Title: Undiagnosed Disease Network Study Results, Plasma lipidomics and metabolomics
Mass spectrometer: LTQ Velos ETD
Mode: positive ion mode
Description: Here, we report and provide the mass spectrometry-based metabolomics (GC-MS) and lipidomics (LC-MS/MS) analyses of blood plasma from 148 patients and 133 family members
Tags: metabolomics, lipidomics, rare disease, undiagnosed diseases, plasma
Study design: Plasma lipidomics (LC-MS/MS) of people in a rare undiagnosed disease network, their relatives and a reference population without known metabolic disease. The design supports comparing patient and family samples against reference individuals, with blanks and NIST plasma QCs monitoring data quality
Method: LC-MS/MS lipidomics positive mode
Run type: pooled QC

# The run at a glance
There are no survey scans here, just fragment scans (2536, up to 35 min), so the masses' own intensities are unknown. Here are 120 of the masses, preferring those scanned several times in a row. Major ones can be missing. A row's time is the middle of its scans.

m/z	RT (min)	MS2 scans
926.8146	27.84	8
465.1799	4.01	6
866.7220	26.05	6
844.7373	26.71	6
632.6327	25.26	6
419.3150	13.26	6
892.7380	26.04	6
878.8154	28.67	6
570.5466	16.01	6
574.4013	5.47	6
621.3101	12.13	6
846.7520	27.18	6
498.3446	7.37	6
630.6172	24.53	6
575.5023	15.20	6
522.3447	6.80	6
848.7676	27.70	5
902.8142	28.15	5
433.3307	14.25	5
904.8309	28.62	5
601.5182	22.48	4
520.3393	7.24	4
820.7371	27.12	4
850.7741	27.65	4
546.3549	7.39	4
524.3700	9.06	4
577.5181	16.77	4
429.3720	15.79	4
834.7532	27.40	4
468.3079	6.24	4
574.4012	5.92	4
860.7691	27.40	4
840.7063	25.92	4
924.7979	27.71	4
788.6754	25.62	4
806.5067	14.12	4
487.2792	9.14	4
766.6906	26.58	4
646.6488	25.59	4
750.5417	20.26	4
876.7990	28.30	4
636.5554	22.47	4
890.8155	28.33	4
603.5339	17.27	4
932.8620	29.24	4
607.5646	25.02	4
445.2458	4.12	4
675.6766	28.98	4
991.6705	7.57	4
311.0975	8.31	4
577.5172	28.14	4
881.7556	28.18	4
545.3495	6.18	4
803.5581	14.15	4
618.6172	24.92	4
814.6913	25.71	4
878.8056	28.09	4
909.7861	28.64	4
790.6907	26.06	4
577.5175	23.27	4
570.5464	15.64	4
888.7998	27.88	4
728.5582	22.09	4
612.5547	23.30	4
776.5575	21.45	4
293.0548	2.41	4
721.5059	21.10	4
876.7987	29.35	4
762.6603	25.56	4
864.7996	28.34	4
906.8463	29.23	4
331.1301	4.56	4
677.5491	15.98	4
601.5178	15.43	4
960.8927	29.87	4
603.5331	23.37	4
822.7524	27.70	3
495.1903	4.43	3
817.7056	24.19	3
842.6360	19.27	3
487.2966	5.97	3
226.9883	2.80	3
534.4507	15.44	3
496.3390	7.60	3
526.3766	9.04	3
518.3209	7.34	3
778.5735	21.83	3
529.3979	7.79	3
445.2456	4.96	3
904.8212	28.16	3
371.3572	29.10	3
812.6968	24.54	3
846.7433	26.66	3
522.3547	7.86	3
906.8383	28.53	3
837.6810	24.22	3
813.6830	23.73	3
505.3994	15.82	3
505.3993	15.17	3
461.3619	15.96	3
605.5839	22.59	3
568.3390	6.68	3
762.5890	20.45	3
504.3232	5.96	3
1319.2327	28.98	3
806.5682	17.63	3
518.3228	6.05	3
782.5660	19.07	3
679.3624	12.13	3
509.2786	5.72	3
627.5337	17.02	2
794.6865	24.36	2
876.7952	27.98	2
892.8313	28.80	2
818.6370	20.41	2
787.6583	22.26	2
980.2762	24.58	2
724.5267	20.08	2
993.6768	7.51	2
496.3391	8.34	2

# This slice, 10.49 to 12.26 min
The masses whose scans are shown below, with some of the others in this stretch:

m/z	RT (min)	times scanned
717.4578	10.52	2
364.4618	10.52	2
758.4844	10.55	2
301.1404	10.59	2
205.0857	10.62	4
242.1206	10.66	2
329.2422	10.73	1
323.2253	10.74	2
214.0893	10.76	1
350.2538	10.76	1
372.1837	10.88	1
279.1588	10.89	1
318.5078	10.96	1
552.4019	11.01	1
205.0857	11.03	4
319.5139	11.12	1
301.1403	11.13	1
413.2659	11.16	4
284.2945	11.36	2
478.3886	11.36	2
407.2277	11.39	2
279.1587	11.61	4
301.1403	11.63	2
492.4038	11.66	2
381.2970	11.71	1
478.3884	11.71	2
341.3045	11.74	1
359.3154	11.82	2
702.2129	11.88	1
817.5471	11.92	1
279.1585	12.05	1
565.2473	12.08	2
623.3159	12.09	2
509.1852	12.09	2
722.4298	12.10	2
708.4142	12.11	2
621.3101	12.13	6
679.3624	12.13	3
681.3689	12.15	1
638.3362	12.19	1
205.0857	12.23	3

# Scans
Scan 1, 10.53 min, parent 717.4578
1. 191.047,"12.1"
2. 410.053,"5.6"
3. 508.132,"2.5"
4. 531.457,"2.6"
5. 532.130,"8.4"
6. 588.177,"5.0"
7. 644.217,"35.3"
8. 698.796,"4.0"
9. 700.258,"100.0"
Tentative composition C42H61N4O6+. This scan alone may not settle the call. Some main peaks are unassigned, so the spectrum may be mixed.

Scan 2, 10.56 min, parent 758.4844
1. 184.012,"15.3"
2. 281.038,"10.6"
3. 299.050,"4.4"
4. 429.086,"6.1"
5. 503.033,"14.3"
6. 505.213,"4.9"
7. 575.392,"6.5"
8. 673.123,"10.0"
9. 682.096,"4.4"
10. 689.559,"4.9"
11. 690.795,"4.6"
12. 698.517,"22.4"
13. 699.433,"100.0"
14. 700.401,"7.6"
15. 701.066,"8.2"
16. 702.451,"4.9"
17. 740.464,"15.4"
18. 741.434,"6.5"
Tentative composition C44H64N5O6+. Another ion of the same compound would help confirm this. Estimated probability 0.75.
Peaks:
- 184.012 = C6H4N2O5+•
- 699.433 = C41H57N5O5+•

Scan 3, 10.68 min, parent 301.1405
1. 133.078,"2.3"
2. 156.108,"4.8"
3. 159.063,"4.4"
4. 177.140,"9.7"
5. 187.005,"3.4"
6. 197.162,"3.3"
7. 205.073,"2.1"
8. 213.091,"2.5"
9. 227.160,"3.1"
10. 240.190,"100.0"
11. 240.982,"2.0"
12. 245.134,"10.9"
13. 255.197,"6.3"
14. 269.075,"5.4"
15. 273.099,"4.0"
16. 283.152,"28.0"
Tentative composition C16H22NaO4+. This scan alone may not settle the call. Some main peaks are unassigned, so the spectrum may be mixed.

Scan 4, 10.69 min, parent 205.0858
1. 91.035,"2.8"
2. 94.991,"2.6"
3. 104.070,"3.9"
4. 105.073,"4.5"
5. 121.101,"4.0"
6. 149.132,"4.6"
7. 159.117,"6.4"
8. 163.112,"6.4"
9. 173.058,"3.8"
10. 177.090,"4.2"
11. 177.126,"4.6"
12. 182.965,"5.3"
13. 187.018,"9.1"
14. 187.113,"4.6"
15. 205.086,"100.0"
Tentative composition C12H13O3+. This scan alone may not settle the call.

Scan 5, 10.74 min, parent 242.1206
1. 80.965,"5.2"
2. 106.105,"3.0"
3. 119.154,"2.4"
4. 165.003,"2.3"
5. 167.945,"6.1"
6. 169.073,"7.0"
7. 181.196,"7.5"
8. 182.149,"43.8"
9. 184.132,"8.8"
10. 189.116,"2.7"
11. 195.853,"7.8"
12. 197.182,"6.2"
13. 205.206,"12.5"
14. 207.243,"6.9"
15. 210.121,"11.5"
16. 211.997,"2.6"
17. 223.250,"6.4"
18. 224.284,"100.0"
Tentative composition C12H20NO2S+. This scan alone may not settle the call. Some main peaks are unassigned, so the spectrum may be mixed.

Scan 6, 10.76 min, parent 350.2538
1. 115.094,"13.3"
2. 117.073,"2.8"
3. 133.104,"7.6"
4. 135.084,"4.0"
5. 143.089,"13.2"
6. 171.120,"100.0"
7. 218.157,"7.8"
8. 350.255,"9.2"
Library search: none. Candidate ion formulas, none certain: C18H40NOS2+, score 0.16.

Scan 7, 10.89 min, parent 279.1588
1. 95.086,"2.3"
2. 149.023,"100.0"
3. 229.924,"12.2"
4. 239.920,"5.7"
Likely formula C16H22O4 ([M+H]+, ion C16H23O4+). Estimated probability 0.92.
Peaks:
- 149.023 = C8H5O3+

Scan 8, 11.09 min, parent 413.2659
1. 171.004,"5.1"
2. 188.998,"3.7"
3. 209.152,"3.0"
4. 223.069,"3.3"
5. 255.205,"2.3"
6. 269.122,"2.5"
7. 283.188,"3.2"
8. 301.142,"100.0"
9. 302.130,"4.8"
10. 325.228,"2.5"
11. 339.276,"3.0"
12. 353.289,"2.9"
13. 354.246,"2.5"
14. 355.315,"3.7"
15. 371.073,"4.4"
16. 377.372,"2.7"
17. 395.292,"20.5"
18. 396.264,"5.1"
Likely formula C24H38O4 ([M+Na]+, ion C24H38NaO4+). Estimated probability 0.84. Class: Benzene and substituted derivatives.
Peaks:
- 301.142 = C16H22NaO4+
Structure candidates for C24H38O4 [M+Na]+, most likely first:
- Dioctyl Phthalate, CCCCCCCCOC(=O)c1ccccc1C(=O)OCCCCCCCC: 12%
- Diisooctyl phthalate, CC(C)CCCCCOC(=O)c1ccccc1C(=O)OCCCCCC(C)C: 10%
- CCCCCCC(C)OC(=O)c1ccccc1C(=O)OC(C)CCCCCC: 5%
- other: 73%

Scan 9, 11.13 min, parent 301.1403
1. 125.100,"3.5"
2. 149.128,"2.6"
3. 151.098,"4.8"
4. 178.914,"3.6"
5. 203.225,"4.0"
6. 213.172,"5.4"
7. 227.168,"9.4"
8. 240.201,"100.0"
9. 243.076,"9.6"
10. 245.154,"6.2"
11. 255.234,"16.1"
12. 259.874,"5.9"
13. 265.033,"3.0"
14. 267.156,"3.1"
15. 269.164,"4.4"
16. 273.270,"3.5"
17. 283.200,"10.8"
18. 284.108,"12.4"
Tentative composition C16H22NaO4+. This scan alone may not settle the call. Some main peaks are unassigned, so the spectrum may be mixed.

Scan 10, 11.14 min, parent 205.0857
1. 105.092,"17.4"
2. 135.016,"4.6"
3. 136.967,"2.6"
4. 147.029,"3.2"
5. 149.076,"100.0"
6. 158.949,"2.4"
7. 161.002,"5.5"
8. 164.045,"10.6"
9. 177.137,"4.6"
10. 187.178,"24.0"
Tentative composition C12H13O3+. This scan alone may not settle the call. Some main peaks are unassigned, so the spectrum may be mixed.

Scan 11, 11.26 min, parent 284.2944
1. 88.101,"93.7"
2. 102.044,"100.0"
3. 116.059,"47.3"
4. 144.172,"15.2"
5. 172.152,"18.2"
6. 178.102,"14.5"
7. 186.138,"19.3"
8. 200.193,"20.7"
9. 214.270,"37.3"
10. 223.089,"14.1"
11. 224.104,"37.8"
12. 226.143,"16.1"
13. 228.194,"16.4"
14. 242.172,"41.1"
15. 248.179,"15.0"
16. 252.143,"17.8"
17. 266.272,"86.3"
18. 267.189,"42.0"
Tentative composition C18H38NO+. Some main peaks are unassigned, so the spectrum may be mixed.

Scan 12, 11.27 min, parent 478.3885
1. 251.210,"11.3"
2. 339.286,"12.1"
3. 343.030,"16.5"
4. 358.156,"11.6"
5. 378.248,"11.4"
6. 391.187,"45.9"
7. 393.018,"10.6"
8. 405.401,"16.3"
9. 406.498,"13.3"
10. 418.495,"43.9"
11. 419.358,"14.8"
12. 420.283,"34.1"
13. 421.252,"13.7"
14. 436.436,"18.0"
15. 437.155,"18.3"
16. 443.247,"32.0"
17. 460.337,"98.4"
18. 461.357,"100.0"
Tentative composition C29H52NO4+. Some main peaks are unassigned, so the spectrum may be mixed.

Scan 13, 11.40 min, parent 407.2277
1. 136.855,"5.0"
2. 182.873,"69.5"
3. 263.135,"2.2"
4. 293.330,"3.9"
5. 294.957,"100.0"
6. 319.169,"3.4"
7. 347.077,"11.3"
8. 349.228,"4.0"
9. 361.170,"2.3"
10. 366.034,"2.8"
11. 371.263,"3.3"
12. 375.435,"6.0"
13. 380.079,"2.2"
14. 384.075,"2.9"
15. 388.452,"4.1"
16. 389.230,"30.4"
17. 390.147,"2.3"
Tentative composition C20H39O4S2+. This scan alone may not settle the call. Some main peaks are unassigned, so the spectrum may be mixed.

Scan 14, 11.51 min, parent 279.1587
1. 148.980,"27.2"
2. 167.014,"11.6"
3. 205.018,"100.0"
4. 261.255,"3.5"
The ion is C16H23O4+. This scan alone may not settle the call. Some main peaks are unassigned, so the spectrum may be mixed.

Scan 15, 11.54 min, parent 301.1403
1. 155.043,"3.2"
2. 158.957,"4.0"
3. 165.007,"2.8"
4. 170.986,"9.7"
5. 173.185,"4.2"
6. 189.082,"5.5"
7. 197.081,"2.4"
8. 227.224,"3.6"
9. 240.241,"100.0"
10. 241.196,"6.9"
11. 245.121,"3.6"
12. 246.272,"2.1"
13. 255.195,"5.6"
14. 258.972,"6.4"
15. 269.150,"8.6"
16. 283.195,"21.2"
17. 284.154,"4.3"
Tentative composition C16H22NaO4+. This scan alone may not settle the call. Some main peaks are unassigned, so the spectrum may be mixed.

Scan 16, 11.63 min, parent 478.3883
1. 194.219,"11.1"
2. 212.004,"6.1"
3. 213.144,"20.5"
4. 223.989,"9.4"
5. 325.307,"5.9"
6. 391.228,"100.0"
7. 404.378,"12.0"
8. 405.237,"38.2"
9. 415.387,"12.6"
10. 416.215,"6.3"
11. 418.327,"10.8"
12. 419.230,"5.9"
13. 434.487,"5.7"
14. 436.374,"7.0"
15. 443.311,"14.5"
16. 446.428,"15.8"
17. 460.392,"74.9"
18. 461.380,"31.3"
Tentative composition C29H52NO4+. Some main peaks are unassigned, so the spectrum may be mixed.

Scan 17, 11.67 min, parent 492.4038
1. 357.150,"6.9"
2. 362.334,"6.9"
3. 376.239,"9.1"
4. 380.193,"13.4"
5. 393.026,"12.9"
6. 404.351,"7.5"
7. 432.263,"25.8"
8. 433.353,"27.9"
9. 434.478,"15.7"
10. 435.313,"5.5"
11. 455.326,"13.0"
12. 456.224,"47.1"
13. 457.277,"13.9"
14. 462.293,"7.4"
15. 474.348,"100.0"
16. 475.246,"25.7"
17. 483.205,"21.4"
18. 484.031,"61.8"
Tentative composition C30H54NO4+. Some main peaks are unassigned, so the spectrum may be mixed.

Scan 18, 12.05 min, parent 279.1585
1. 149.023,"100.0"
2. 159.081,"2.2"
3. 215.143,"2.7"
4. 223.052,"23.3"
Tentatively Dibutyl phthalate, CCCCOC(=O)c1ccccc1C(=O)OCCCC or a related isomer (C16H22O4, [M+H]+). Estimated probability 0.59.
Peaks:
- 149.023 = C8H5O3+

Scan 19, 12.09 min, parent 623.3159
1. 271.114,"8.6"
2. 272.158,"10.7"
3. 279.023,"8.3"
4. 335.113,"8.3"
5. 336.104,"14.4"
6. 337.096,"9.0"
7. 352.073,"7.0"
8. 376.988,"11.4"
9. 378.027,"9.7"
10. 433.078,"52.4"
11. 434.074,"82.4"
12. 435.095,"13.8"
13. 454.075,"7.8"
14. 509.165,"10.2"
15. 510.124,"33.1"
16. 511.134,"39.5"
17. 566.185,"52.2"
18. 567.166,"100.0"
Tentative composition C33H51O7P2+. What was isolated is the M+2 isotope of that ion.

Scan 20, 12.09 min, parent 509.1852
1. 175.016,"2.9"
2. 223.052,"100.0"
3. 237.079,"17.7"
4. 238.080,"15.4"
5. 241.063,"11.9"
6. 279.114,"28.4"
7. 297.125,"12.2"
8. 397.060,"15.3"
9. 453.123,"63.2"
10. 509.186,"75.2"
Likely metal adduct ion. Estimated probability 0.66.

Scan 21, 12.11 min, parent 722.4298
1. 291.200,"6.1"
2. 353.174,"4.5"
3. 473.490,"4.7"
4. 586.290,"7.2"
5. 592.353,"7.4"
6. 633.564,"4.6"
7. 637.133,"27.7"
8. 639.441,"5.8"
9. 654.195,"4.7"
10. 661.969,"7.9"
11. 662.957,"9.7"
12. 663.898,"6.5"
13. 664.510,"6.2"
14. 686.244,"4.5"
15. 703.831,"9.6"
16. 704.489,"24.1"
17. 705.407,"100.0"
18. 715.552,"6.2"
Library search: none. Candidate ion formulas, none certain: C35H64NO14+, score 0.14.

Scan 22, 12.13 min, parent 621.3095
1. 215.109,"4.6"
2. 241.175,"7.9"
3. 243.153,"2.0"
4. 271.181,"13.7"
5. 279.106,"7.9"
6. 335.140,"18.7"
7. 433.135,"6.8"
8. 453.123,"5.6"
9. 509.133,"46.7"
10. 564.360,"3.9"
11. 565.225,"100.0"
The ion is C33H51O7P2+. This scan alone may not settle the call. Some main peaks are unassigned, so the spectrum may be mixed.

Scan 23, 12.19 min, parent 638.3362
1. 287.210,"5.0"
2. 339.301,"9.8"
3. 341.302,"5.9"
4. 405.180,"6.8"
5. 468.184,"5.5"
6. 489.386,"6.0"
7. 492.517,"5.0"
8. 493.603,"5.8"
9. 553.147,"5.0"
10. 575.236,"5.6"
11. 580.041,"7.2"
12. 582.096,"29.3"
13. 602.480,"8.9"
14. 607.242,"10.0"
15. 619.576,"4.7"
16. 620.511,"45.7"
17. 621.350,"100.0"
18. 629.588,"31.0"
Tentative composition C33H54NO7P2+. Another ion of the same compound would help confirm this. Some main peaks are unassigned, so the spectrum may be mixed.

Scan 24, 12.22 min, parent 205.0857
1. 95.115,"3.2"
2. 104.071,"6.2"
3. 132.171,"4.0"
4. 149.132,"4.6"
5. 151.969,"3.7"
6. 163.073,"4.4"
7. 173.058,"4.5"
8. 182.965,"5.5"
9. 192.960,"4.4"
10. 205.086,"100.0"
Tentative composition C12H13O3+. This scan alone may not settle the call.

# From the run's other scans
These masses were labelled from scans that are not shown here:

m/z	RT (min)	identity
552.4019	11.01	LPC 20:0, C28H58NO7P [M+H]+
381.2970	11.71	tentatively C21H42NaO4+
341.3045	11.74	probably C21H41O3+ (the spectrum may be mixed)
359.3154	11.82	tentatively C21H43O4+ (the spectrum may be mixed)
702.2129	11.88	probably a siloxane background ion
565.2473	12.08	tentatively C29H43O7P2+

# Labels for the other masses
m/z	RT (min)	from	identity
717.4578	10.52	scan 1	tentatively C42H61N4O6+ (the spectrum may be mixed)
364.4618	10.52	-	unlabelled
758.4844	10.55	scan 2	tentatively C44H64N5O6+
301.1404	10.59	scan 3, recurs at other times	tentatively C16H22NaO4+ (the spectrum may be mixed) (perhaps background, or a peak's tail)
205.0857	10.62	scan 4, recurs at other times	tentatively C12H13O3+ (perhaps background, or a peak's tail)
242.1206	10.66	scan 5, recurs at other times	tentatively C12H20NO2S+ (the spectrum may be mixed) (perhaps background, or a peak's tail)
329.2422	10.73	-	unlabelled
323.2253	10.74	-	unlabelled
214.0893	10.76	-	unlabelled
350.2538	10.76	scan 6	unlabelled
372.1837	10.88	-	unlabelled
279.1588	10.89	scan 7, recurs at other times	probably C16H22O4 [M+H]+ (perhaps background, or a peak's tail)
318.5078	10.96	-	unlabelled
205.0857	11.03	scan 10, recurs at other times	tentatively C12H13O3+ (the spectrum may be mixed) (perhaps background, or a peak's tail)
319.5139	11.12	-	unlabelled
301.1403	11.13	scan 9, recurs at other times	tentatively C16H22NaO4+ (the spectrum may be mixed) (perhaps background, or a peak's tail)
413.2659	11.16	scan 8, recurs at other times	probably C24H38O4 [M+Na]+ (perhaps background, or a peak's tail)
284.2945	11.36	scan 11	tentatively C18H38NO+ (the spectrum may be mixed)
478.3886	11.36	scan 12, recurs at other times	tentatively C29H52NO4+ (the spectrum may be mixed) (perhaps background, or a peak's tail)
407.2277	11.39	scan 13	tentatively C20H39O4S2+ (the spectrum may be mixed)
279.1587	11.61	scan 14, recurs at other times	probably C16H23O4+ (the spectrum may be mixed) (perhaps background, or a peak's tail)
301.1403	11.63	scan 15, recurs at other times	tentatively C16H22NaO4+ (the spectrum may be mixed) (perhaps background, or a peak's tail)
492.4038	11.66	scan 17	tentatively C30H54NO4+ (the spectrum may be mixed)
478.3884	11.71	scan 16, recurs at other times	tentatively C29H52NO4+ (the spectrum may be mixed) (perhaps background, or a peak's tail)
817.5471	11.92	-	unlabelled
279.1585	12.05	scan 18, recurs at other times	tentatively Dibutyl phthalate or an isomer, C16H22O4 [M+H]+, usually a lab contaminant (perhaps background, or a peak's tail)
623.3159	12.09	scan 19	perhaps an isotope peak of C33H51O7P2+
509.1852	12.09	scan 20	probably a metal adduct ion
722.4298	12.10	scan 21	unlabelled
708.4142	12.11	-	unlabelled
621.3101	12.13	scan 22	probably C33H51O7P2+ (the spectrum may be mixed)
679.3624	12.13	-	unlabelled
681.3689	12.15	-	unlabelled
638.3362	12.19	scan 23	tentatively C33H54NO7P2+ (the spectrum may be mixed)
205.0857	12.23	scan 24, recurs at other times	tentatively C12H13O3+ (perhaps background, or a peak's tail)